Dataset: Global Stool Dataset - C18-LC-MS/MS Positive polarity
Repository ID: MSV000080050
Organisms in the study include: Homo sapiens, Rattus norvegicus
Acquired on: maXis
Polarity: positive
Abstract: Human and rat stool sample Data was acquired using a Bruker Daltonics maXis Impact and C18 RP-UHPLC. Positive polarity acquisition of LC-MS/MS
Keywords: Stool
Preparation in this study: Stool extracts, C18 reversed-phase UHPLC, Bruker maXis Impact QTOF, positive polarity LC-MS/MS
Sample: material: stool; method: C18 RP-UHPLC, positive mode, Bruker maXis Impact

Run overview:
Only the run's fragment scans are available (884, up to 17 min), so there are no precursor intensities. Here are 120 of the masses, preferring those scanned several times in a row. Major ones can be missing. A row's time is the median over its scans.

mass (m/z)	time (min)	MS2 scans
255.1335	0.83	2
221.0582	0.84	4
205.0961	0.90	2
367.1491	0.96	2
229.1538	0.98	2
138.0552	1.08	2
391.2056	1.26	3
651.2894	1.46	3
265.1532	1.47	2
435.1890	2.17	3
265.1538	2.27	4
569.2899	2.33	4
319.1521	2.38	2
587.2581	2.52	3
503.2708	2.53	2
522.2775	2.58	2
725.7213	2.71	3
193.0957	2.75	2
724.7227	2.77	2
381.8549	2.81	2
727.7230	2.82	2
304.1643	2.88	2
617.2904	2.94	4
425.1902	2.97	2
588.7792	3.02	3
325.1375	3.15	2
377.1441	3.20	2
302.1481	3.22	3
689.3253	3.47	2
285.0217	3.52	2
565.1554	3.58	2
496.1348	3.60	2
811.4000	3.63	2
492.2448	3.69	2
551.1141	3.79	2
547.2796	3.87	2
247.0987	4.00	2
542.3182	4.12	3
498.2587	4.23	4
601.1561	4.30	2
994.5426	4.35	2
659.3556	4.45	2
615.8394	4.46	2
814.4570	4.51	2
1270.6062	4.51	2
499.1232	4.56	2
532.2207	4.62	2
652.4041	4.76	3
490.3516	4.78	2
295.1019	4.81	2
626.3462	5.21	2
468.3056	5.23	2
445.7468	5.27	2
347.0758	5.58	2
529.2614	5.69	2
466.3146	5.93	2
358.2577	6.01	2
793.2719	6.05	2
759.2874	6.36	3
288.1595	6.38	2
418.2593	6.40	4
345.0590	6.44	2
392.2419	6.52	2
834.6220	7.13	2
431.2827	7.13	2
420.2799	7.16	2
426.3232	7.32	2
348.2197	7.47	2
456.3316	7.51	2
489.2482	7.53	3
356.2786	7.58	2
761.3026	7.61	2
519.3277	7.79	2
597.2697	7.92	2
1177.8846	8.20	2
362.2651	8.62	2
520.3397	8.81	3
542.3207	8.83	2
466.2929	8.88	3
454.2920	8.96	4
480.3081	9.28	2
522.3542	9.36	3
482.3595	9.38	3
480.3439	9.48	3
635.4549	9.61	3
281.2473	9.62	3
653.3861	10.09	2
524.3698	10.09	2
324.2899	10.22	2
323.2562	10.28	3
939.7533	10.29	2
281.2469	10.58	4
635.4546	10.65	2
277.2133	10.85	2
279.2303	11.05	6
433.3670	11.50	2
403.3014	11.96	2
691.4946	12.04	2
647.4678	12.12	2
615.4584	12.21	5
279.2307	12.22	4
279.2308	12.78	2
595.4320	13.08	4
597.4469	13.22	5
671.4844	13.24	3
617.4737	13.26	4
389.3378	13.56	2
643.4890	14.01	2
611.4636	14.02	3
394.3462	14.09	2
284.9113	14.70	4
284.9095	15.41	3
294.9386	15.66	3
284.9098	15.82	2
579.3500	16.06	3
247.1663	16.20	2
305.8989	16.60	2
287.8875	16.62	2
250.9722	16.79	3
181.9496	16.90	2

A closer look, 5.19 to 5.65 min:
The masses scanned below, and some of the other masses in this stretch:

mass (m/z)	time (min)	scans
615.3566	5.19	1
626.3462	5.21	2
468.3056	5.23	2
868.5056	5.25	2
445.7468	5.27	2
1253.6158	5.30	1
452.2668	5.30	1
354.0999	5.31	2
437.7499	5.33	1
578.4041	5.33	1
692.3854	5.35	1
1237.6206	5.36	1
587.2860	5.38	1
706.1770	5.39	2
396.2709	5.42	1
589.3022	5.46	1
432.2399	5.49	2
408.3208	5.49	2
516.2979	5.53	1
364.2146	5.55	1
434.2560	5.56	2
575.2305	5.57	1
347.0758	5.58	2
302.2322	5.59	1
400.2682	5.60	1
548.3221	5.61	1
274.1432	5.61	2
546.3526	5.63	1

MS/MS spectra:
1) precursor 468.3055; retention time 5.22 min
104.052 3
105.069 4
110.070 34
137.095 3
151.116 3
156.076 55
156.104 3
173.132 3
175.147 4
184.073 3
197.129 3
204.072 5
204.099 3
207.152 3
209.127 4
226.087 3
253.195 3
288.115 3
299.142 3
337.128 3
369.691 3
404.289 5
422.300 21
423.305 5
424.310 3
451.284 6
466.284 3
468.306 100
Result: Tentative composition C24H42N3O6+. Class: Carboxylic acids and derivatives.
Annotated peaks:
105.069: C8H9+
110.070: C5H8N3+
137.095: C9H13O+
156.076: C6H10N3O2+
173.132: C13H17+
175.147: C13H19+
197.129: C10H17N2O2+
209.127: C11H17N2O2+
226.087: C14H12NO2+
253.195: C19H25+
288.115: C11H18N3O6+
404.289: C23H38N3O3+ (loss of CH2O2 + H2O)
422.300: C23H40N3O4+ (loss of CH2O2)
451.284: C24H39N2O6+ (loss of NH3)
468.306: C24H42N3O6+ precursor
Possible structures for C24H41N3O6 [M+H]+ (probability):
0.12 CCCCCCCCC1OOC(CCCCCCCC(=O)NC(Cc2cnc[nH]2)C(=O)O)O1 (in silico)
0.88 none of these

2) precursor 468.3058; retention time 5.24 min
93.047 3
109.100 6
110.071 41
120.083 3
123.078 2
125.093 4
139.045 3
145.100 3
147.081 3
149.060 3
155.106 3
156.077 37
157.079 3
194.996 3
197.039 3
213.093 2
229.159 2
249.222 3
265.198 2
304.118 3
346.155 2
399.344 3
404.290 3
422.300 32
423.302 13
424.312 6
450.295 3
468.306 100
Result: Likely formula C24H41N3O6 ([M+H]+, ion C24H42N3O6+).
Annotated peaks:
109.100: C8H13+
110.071: C5H8N3+
145.100: C11H13+
147.081: C10H11O+
149.060: C9H9O2+
155.106: C9H15O2+
156.077: C6H10N3O2+
229.159: C16H21O+
249.222: C17H29O+
265.198: C13H29O5+
404.290: C23H38N3O3+ (loss of CH2O2 + H2O)
422.300: C23H40N3O4+ (loss of CH2O2)
424.312: C23H42N3O4+ (loss of CO2)
450.295: C24H40N3O5+ (loss of H2O)
468.306: C24H42N3O6+ precursor

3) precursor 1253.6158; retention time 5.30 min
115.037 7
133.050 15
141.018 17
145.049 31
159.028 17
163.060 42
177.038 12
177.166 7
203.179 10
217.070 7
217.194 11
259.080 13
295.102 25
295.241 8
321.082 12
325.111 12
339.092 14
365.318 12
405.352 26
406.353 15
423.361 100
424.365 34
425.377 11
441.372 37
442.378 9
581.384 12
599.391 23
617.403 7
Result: [M+H]+ of C59H96O28; a weak lead is CC1(C)CC(OC2OCC(O)C(O)C2OC2OC(CO)C(O)C(O)C2O)C2(C)CCC3(C)C(=CCC4C5(C)CCC(OC6OC(C(=O)O)C(O)C(O)C6OC6OC(CO)C(O)C(O)C6OC6OC(CO)C(O)C(O)C6O)C(C)(CO)C5CCC43C)C2C1 or something close to it.
Annotated peaks:
115.037: C5H7O3+
133.050: C5H9O4+
141.018: C6H5O4+
145.049: C6H9O4+
159.028: C6H7O5+
163.060: C6H11O5+
177.038: C6H9O6+
203.179: C15H23+
217.070: C9H13O6+
217.194: C16H25+
259.080: C11H15O7+
295.102: C11H19O9+
295.241: C22H31+
321.082: C12H17O10+
325.111: C12H21O10+
339.092: C12H19O11+
365.318: C27H41+
423.361: C30H47O+
425.377: C30H49O+
441.372: C30H49O2+

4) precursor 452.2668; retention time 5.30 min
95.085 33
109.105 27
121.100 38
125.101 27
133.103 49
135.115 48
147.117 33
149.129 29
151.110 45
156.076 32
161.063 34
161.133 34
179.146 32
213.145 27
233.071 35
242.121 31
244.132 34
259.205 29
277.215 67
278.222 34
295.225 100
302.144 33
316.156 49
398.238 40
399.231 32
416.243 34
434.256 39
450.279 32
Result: Losses from the precursor: H2O to 434.256, 2 H2O to 416.243. Low-mass fragments fit 147.117 C11H15+. No formula scored well. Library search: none.

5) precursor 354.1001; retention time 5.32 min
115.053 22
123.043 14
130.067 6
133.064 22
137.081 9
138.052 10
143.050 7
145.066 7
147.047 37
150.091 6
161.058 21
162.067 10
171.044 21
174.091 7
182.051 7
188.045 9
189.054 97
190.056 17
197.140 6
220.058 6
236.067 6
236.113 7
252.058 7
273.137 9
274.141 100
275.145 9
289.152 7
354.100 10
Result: Likely formula C16H19NO6S ([M+H]+, ion C16H20NO6S+).
Annotated peaks:
115.053: C9H7+
123.043: C7H7O2+
130.067: C6H12NS+
133.064: C9H9O+
137.081: C5H13O4+
143.050: C10H7O+
145.066: C7H13OS+
147.047: C6H11O2S+
150.091: C9H12NO+
161.058: C10H9O2+
171.044: C11H7O2+
174.091: C11H12NO+
189.054: C11H9O3+
220.058: C11H10NO4+
274.141: C16H20NO3+ (loss of SO3)
354.100: C16H20NO6S+ precursor
Possible structures for C16H19NO6S [M+H]+ (probability):
0.08 O=C(C=CC=Cc1ccc(O)c(OS(=O)(=O)O)c1)N1CCCCC1 (in silico)
0.07 O=C(C=CC=Cc1ccc(OS(=O)(=O)O)c(O)c1)N1CCCCC1 (in silico)
0.85 none of these

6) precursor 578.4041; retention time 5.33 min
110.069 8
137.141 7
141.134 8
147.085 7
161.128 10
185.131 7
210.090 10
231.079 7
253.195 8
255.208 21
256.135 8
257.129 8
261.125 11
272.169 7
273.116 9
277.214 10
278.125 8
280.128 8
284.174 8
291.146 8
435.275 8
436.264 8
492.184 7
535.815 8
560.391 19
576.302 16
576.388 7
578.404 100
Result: Tentative composition C33H56NO7+. A better scan would help confirm this.
Annotated peaks:
185.131: C14H17+
210.090: C14H12NO+
231.079: C17H11O+
253.195: C19H25+
255.208: C19H27+
256.135: C16H18NO2+
257.129: C20H17+
261.125: C19H17O+
277.214: C18H29O2+
278.125: C11H20NO7+
435.275: C25H39O6+
436.264: C24H38NO6+
560.391: C33H54NO6+ (loss of H2O)
578.404: C33H56NO7+ precursor
Possible structures for C33H55NO7 [M+H]+ (probability):
0.17 CC1CCC2(NC1)OC1CC3C4CCC5CC(OC6OC(CO)C(O)C(O)C6O)CCC5(C)C4CCC3(C)C1C2C
0.16 Capsicastrine, CC1CCC(C(C)C2C(O)CC3C4CC=C5CC(OC6OC(CO)C(O)C(O)C6O)CCC5(C)C4CCC32C)NC1
0.03 CC1CC=C(C(C)C2CCC3C4CC(O)C5CC(OC6OC(CO)C(O)C(O)C6O)CCC5(C)C4CCC23C)NC1
0.64 none of these

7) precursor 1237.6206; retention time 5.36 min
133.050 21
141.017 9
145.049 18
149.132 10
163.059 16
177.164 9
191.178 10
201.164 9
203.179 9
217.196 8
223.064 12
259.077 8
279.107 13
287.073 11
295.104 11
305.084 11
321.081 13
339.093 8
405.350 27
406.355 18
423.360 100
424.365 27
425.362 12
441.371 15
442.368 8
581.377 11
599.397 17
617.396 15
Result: Likely formula C59H96O27 ([M+H]+, ion C59H97O27+).
Annotated peaks:
133.050: C5H9O4+
141.017: C6H5O4+
145.049: C6H9O4+
149.132: C11H17+
163.059: C6H11O5+
177.164: C13H21+
191.178: C14H23+
201.164: C15H21+
203.179: C15H23+
217.196: C16H25+
259.077: C18H11O2+
279.107: C11H19O8+
287.073: C12H15O8+
295.104: C11H19O9+
305.084: C12H17O9+
321.081: C12H17O10+
339.093: C12H19O11+
405.350: C30H45+
423.360: C30H47O+
441.371: C30H49O2+
Possible structures for C59H96O27 [M+H]+ (probability):
0.07 CC1OC(OC2C(OC3C(C(=O)O)OC(OC4CCC5(C)C(CCC6(C)C5CCC57OCC8(CCC(C)(C)CC85)C(O)CC67C)C4(C)C)C(OC4OC(CO)C(OC5OC(CO)C(O)C5O)C(O)C4O)C3O)OC(CO)C(O)C2O)C(O)C(O)C1O
0.06 CC1OC(OC2C(OC3C(O)C(C(=O)O)OC(OC4CCC5(C)C(CCC6(C)C5CCC57OCC8(CCC(C)(C)CC85)C(O)CC67C)C4(C)C)C3OC3OC(CO)C(OC4OCC(O)C(O)C4O)C(O)C3O)OC(CO)C(O)C2O)C(O)C(O)C1O
0.04 CC1OC(OC2C(OC3C(OC4CCC5(C)C(CCC6(C)C5CC=C5C7CC(C)(C)CC(OC8OCC(O)C(O)C8OC8OC(CO)C(O)C(O)C8O)C7(C)CCC56C)C4(C)CO)OC(C(=O)O)C(O)C3O)OC(CO)C(O)C2O)C(O)C(O)C1O
0.83 none of these

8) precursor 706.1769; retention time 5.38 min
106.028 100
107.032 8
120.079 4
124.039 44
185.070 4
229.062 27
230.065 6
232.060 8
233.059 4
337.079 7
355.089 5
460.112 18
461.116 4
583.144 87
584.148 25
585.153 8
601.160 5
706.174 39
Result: Tentative composition C36H28N5O11+.
Annotated peaks:
106.028: C6H4NO+
124.039: C6H6NO2+
185.070: C11H9N2O+
706.174: C36H28N5O11+ precursor
Possible structures for C36H27N5O11 [M+H]+ (probability):
0.09 O=C(OCC1OC(OC(=O)c2cccnc2)C(OC(=O)c2cccnc2)C(OC(=O)c2cccnc2)C1OC(=O)c1cccnc1)c1cccnc1 (in silico)
0.08 O=C(OC1C(O)C(OC(=O)c2cccnc2)C(OC(=O)c2cccnc2)C(OC(=O)c2cccnc2)C1OC(=O)c1cccnc1)c1cccnc1
0.06 O=CC(OC(=O)c1cccnc1)C(OC(=O)c1cccnc1)C(OC(=O)c1cccnc1)C(COC(=O)c1cccnc1)OC(=O)c1cccnc1
0.77 none of these

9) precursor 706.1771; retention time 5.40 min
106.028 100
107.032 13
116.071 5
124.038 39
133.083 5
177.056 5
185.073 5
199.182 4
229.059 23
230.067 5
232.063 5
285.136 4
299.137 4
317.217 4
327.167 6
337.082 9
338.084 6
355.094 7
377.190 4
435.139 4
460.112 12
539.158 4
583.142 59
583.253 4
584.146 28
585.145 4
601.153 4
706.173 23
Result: Tentative composition C36H28N5O11+.
Annotated peaks:
106.028: C6H4NO+
116.071: C5H10NO2+
124.038: C6H6NO2+
177.056: C10H9O3+
229.059: C12H9N2O3+
706.173: C36H28N5O11+ precursor
Possible structures for C36H27N5O11 [M+H]+ (probability):
0.09 O=C(OCC1OC(OC(=O)c2cccnc2)C(OC(=O)c2cccnc2)C(OC(=O)c2cccnc2)C1OC(=O)c1cccnc1)c1cccnc1 (in silico)
0.08 O=C(OC1C(O)C(OC(=O)c2cccnc2)C(OC(=O)c2cccnc2)C(OC(=O)c2cccnc2)C1OC(=O)c1cccnc1)c1cccnc1
0.06 O=CC(OC(=O)c1cccnc1)C(OC(=O)c1cccnc1)C(OC(=O)c1cccnc1)C(COC(=O)c1cccnc1)OC(=O)c1cccnc1
0.77 none of these

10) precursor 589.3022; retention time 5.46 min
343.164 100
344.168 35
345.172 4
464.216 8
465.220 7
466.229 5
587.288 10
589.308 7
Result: [M+H]+ of C33H40N4O6; best candidate, uncertain: C=CC1=C(C)C(CC2=NC(=Cc3[nH]c(CC4NC(=O)C(C)=C4CC)c(C)c3CCC(=O)O)C(CCC(=O)O)=C2C)NC1=O. Class: Tetrapyrroles and derivatives.
Annotated peaks:
465.220: C30H29N2O3+
466.229: C26H32N3O5+
Possible structures for C33H40N4O6 [M+H]+ (probability):
0.57 C=CC1=C(C)C(CC2=NC(=Cc3[nH]c(CC4NC(=O)C(C)=C4CC)c(C)c3CCC(=O)O)C(CCC(=O)O)=C2C)NC1=O
0.43 none of these

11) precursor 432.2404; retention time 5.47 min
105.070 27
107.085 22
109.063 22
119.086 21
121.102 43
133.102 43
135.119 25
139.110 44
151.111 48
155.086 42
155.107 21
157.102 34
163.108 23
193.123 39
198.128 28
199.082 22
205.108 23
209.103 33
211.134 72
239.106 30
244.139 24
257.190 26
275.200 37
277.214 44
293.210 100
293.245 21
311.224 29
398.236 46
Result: Tentative composition C24H34NO6+. The call may need more than this one scan.
Annotated peaks:
105.070: C8H9+
107.085: C8H11+
109.063: C7H9O+
119.086: C9H11+
121.102: C9H13+
133.102: C10H13+
139.110: C9H15O+
151.111: C10H15O+
155.086: C12H11+
155.107: C9H15O2+
157.102: C12H13+
193.123: C12H17O2+
198.128: C14H16N+
209.103: C8H17O6+
211.134: C12H19O3+
239.106: C16H15O2+
257.190: C18H25O+
275.200: C18H27O2+
277.214: C18H29O2+
293.210: C18H29O3+

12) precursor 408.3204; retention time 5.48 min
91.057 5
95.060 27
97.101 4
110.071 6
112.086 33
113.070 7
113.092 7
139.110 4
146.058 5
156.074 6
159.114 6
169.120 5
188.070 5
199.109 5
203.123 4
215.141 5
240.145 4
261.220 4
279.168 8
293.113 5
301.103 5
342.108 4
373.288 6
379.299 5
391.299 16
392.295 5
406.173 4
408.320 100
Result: Tentative composition C23H42N3O3+. A better scan would help confirm this.
Annotated peaks:
95.060: C5H7N2+
97.101: C7H13+
110.071: C5H8N3+
112.086: C5H10N3+
113.070: C5H9N2O+
146.058: C9H8NO+
188.070: C11H10NO2+
261.220: C18H29O+
279.168: C15H23N2O3+
373.288: C23H37N2O2+ (loss of H2O + NH3)
408.320: C23H42N3O3+ precursor

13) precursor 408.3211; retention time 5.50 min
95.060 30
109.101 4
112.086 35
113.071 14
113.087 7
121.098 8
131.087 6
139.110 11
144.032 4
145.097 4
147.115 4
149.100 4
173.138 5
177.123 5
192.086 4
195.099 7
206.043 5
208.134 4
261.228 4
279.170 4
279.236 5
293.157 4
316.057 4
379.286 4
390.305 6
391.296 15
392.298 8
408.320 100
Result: Tentative composition C23H42N3O3+.
Annotated peaks:
95.060: C5H7N2+
109.101: C8H13+
112.086: C5H10N3+
113.071: C5H9N2O+
121.098: C4H13N2O2+
131.087: C10H11+
145.097: C6H13N2O2+
147.115: C11H15+
177.123: C7H17N2O3+
208.134: C12H18NO2+
279.170: C15H23N2O3+
391.296: C23H39N2O3+ (loss of NH3)
408.320: C23H42N3O3+ precursor

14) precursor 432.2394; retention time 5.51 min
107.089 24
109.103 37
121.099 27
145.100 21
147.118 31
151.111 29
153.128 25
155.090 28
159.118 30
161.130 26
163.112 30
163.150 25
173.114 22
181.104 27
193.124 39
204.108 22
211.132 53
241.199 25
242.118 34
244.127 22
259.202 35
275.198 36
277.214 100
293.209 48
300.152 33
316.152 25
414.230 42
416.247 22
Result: Losses from the precursor: H2O to 414.230. Low-mass fragments fit 109.103 C8H13+. No formula scored well. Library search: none.

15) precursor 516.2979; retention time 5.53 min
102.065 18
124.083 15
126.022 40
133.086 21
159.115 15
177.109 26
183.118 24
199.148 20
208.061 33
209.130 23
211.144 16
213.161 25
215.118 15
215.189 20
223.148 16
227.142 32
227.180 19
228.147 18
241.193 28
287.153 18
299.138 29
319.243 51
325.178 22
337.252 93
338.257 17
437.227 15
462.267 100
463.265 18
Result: [M+H]+ of C26H45NO7S; probably Taurocholic acid, CC(CCC(=O)NCCS(=O)(=O)O)C1CCC2C3C(O)CC4CC(O)CCC4(C)C3CC(O)C12C or a near isomer. Class: Steroids and steroid derivatives.
Annotated peaks:
126.022: C2H8NO3S+
159.115: C12H15+
199.148: C15H19+
209.130: C16H17+
213.161: C16H21+
223.148: C17H19+
227.142: C16H19O+
241.193: C18H25+
325.178: C18H29O3S+
462.267: C26H40NO4S+ (loss of 3 H2O)
463.265: C23H43O7S+ (loss of C3H3N)
Possible structures for C26H45NO7S [M+H]+ (probability):
0.30 Taurocholic acid, CC(CCC(=O)NCCS(=O)(=O)O)C1CCC2C3C(O)CC4CC(O)CCC4(C)C3CC(O)C12C
0.07 CC(CCC(=O)NCCS(=O)(=O)O)C1CCC2C3(O)CCC4CC(O)CCC4(C)C3CC(O)C12C
0.63 none of these

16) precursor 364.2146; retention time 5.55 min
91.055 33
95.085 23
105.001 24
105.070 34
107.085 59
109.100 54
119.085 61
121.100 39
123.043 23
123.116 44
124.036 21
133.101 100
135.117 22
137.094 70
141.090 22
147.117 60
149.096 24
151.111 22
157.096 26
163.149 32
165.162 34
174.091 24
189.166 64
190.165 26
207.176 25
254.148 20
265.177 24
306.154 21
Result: Tentative composition C20H30NO5+. The call may need more than this one scan.
Annotated peaks:
91.055: C7H7+
95.085: C7H11+
105.070: C8H9+
107.085: C8H11+
109.100: C8H13+
119.085: C9H11+
121.100: C9H13+
123.043: C7H7O2+
123.116: C9H15+
133.101: C10H13+
135.117: C10H15+
137.094: C9H13O+
141.090: C8H13O2+
147.117: C11H15+
149.096: C10H13O+
151.111: C10H15O+
163.149: C12H19+
165.162: C12H21+
174.091: C11H12NO+
207.176: C14H23O+
265.177: C16H25O3+ (loss of C4H5NO2)

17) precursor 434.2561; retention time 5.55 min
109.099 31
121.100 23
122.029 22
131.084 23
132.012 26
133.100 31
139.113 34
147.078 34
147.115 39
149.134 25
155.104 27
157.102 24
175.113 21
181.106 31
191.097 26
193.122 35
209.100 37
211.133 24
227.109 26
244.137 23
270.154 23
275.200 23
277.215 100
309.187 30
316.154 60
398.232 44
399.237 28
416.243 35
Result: Losses from the precursor: H2O to 416.243, 2 H2O to 398.232. Low-mass fragments fit 149.134 C11H17+, 139.113 C9H15O+. No formula scored well. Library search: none.

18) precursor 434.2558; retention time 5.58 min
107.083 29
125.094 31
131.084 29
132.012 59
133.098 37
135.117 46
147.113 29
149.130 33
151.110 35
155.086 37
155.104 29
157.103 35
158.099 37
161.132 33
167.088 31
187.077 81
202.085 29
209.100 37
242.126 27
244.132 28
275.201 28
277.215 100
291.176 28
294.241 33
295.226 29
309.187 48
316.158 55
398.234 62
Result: Losses from the precursor: 2 H2O to 398.234. Low-mass fragments fit 161.132 C12H17+, 135.117 C10H15+. No formula scored well. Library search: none.

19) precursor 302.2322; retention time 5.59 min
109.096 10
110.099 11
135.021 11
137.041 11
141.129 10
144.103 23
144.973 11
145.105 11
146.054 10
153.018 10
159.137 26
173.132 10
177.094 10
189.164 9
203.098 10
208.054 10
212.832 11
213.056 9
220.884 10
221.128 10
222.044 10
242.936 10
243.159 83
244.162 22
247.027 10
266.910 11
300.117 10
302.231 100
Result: Tentatively the lipid CAR 9:0 (C16H31NO4, [M+H]+).

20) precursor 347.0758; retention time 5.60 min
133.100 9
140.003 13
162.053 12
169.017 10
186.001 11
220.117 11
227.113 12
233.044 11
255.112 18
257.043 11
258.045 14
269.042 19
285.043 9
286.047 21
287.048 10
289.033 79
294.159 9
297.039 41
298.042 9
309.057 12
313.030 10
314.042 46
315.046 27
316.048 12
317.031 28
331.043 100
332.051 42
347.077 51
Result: Level 3: C17H14O8 | [M+H]+ | Axillarin or isomer | COc1c(O)cc2oc(-c3ccc(O)c(O)c3)c(OC)c(=O)c2c1O. Belongs to Phenylpropanoids and polyketides / Flavonoids.
Annotated peaks:
233.044: C12H9O5+
257.043: C14H9O5+ (loss of C3H6O3)
269.042: C15H9O5+ (loss of C2H6O3)
289.033: C14H9O7+ (loss of C3H6O)
297.039: C16H9O6+
313.030: C16H9O7+
315.046: C16H11O7+ (loss of CH4O)
317.031: C15H9O8+ (loss of C2H6)
331.043: C16H11O8+ (loss of CH4)
347.077: C17H15O8+ precursor

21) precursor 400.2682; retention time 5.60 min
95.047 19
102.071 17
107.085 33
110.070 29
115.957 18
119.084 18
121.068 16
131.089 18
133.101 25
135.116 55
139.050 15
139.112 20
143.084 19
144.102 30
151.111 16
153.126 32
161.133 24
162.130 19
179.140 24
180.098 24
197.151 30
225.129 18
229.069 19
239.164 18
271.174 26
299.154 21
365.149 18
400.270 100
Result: Tentative composition C21H38NO6+. A better scan would help confirm this.
Annotated peaks:
107.085: C8H11+
119.084: C9H11+
133.101: C10H13+
135.116: C10H15+
139.112: C9H15O+
143.084: C11H11+
144.102: C7H14NO2+
151.111: C10H15O+
153.126: C10H17O+
161.133: C12H17+
179.140: C12H19O+
229.069: C10H13O6+
239.164: C14H23O3+
400.270: C21H38NO6+ precursor

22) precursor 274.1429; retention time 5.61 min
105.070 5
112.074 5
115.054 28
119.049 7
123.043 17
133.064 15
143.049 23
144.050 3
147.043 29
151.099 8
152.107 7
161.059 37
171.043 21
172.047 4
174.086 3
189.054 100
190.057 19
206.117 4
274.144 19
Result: Ion formula C16H20NO3+; adduct and structure open.
Annotated peaks:
105.070: C8H9+
112.074: C6H10NO+
115.054: C9H7+
119.049: C8H7O+
123.043: C7H7O2+
133.064: C9H9O+
143.049: C10H7O+
147.043: C9H7O2+
152.107: C9H14NO+
161.059: C10H9O2+
171.043: C11H7O2+
189.054: C11H9O3+ (loss of C5H11N)
274.144: C16H20NO3+ precursor

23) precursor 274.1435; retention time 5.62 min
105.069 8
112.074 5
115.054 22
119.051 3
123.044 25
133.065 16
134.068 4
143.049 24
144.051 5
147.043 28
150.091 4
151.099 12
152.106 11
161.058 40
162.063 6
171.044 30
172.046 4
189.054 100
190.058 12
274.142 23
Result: Ion formula C16H20NO3+; adduct and structure open.
Annotated peaks:
105.069: C8H9+
112.074: C6H10NO+
115.054: C9H7+
123.044: C7H7O2+
133.065: C9H9O+
143.049: C10H7O+
147.043: C9H7O2+
152.106: C9H14NO+
161.058: C10H9O2+
171.044: C11H7O2+
189.054: C11H9O3+ (loss of C5H11N)
274.142: C16H20NO3+ precursor

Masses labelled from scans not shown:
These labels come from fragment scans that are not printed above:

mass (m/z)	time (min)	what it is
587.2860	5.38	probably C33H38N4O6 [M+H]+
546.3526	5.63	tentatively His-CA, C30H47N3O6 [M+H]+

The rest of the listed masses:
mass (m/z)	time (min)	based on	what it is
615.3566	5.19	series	likely an ethoxylated polymer, one of a series with steps of C2H4O
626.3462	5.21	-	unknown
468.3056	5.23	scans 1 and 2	probably C24H41N3O6 [M+H]+
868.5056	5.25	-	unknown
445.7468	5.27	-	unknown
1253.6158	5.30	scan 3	tentatively CC1(C)CC(OC2OCC(O)C(O)C2OC2OC(CO)C(O)C(O)C2O)C2(C)CCC3(C)C(=CCC4C5(C)CCC(OC6OC(C(=O)O)C(O)C(O)C6OC6OC(CO)C(O)C(O)C6OC6OC(CO)C(O)C(O)C6O)C(C)(CO)C5CCC43C)C2C1 or an isomer, C59H96O28 [M+H]+
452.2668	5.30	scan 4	unknown
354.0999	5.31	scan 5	probably C16H19NO6S [M+H]+
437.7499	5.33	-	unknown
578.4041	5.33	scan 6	tentatively C33H56NO7+
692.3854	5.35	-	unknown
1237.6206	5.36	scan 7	probably C59H96O27 [M+H]+
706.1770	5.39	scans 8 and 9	tentatively C36H28N5O11+
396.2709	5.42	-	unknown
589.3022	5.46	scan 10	tentatively C=CC1=C(C)C(CC2=NC(=Cc3[nH]c(CC4NC(=O)C(C)=C4CC)c(C)c3CCC(=O)O)C(CCC(=O)O)=C2C)NC1=O, C33H40N4O6 [M+H]+
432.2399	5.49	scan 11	tentatively C24H34NO6+
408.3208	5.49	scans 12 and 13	tentatively C23H42N3O3+
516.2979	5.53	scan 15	likely Taurocholic acid or an isomer, C26H45NO7S [M+H]+
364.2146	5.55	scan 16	tentatively C20H30NO5+
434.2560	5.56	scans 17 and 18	unknown
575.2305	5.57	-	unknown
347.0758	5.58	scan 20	tentatively Axillarin or an isomer, C17H14O8 [M+H]+
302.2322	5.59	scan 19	tentatively CAR 9:0, C16H31NO4 [M+H]+
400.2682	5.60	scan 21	tentatively C21H38NO6+
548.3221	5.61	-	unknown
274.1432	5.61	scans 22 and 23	C16H20NO3+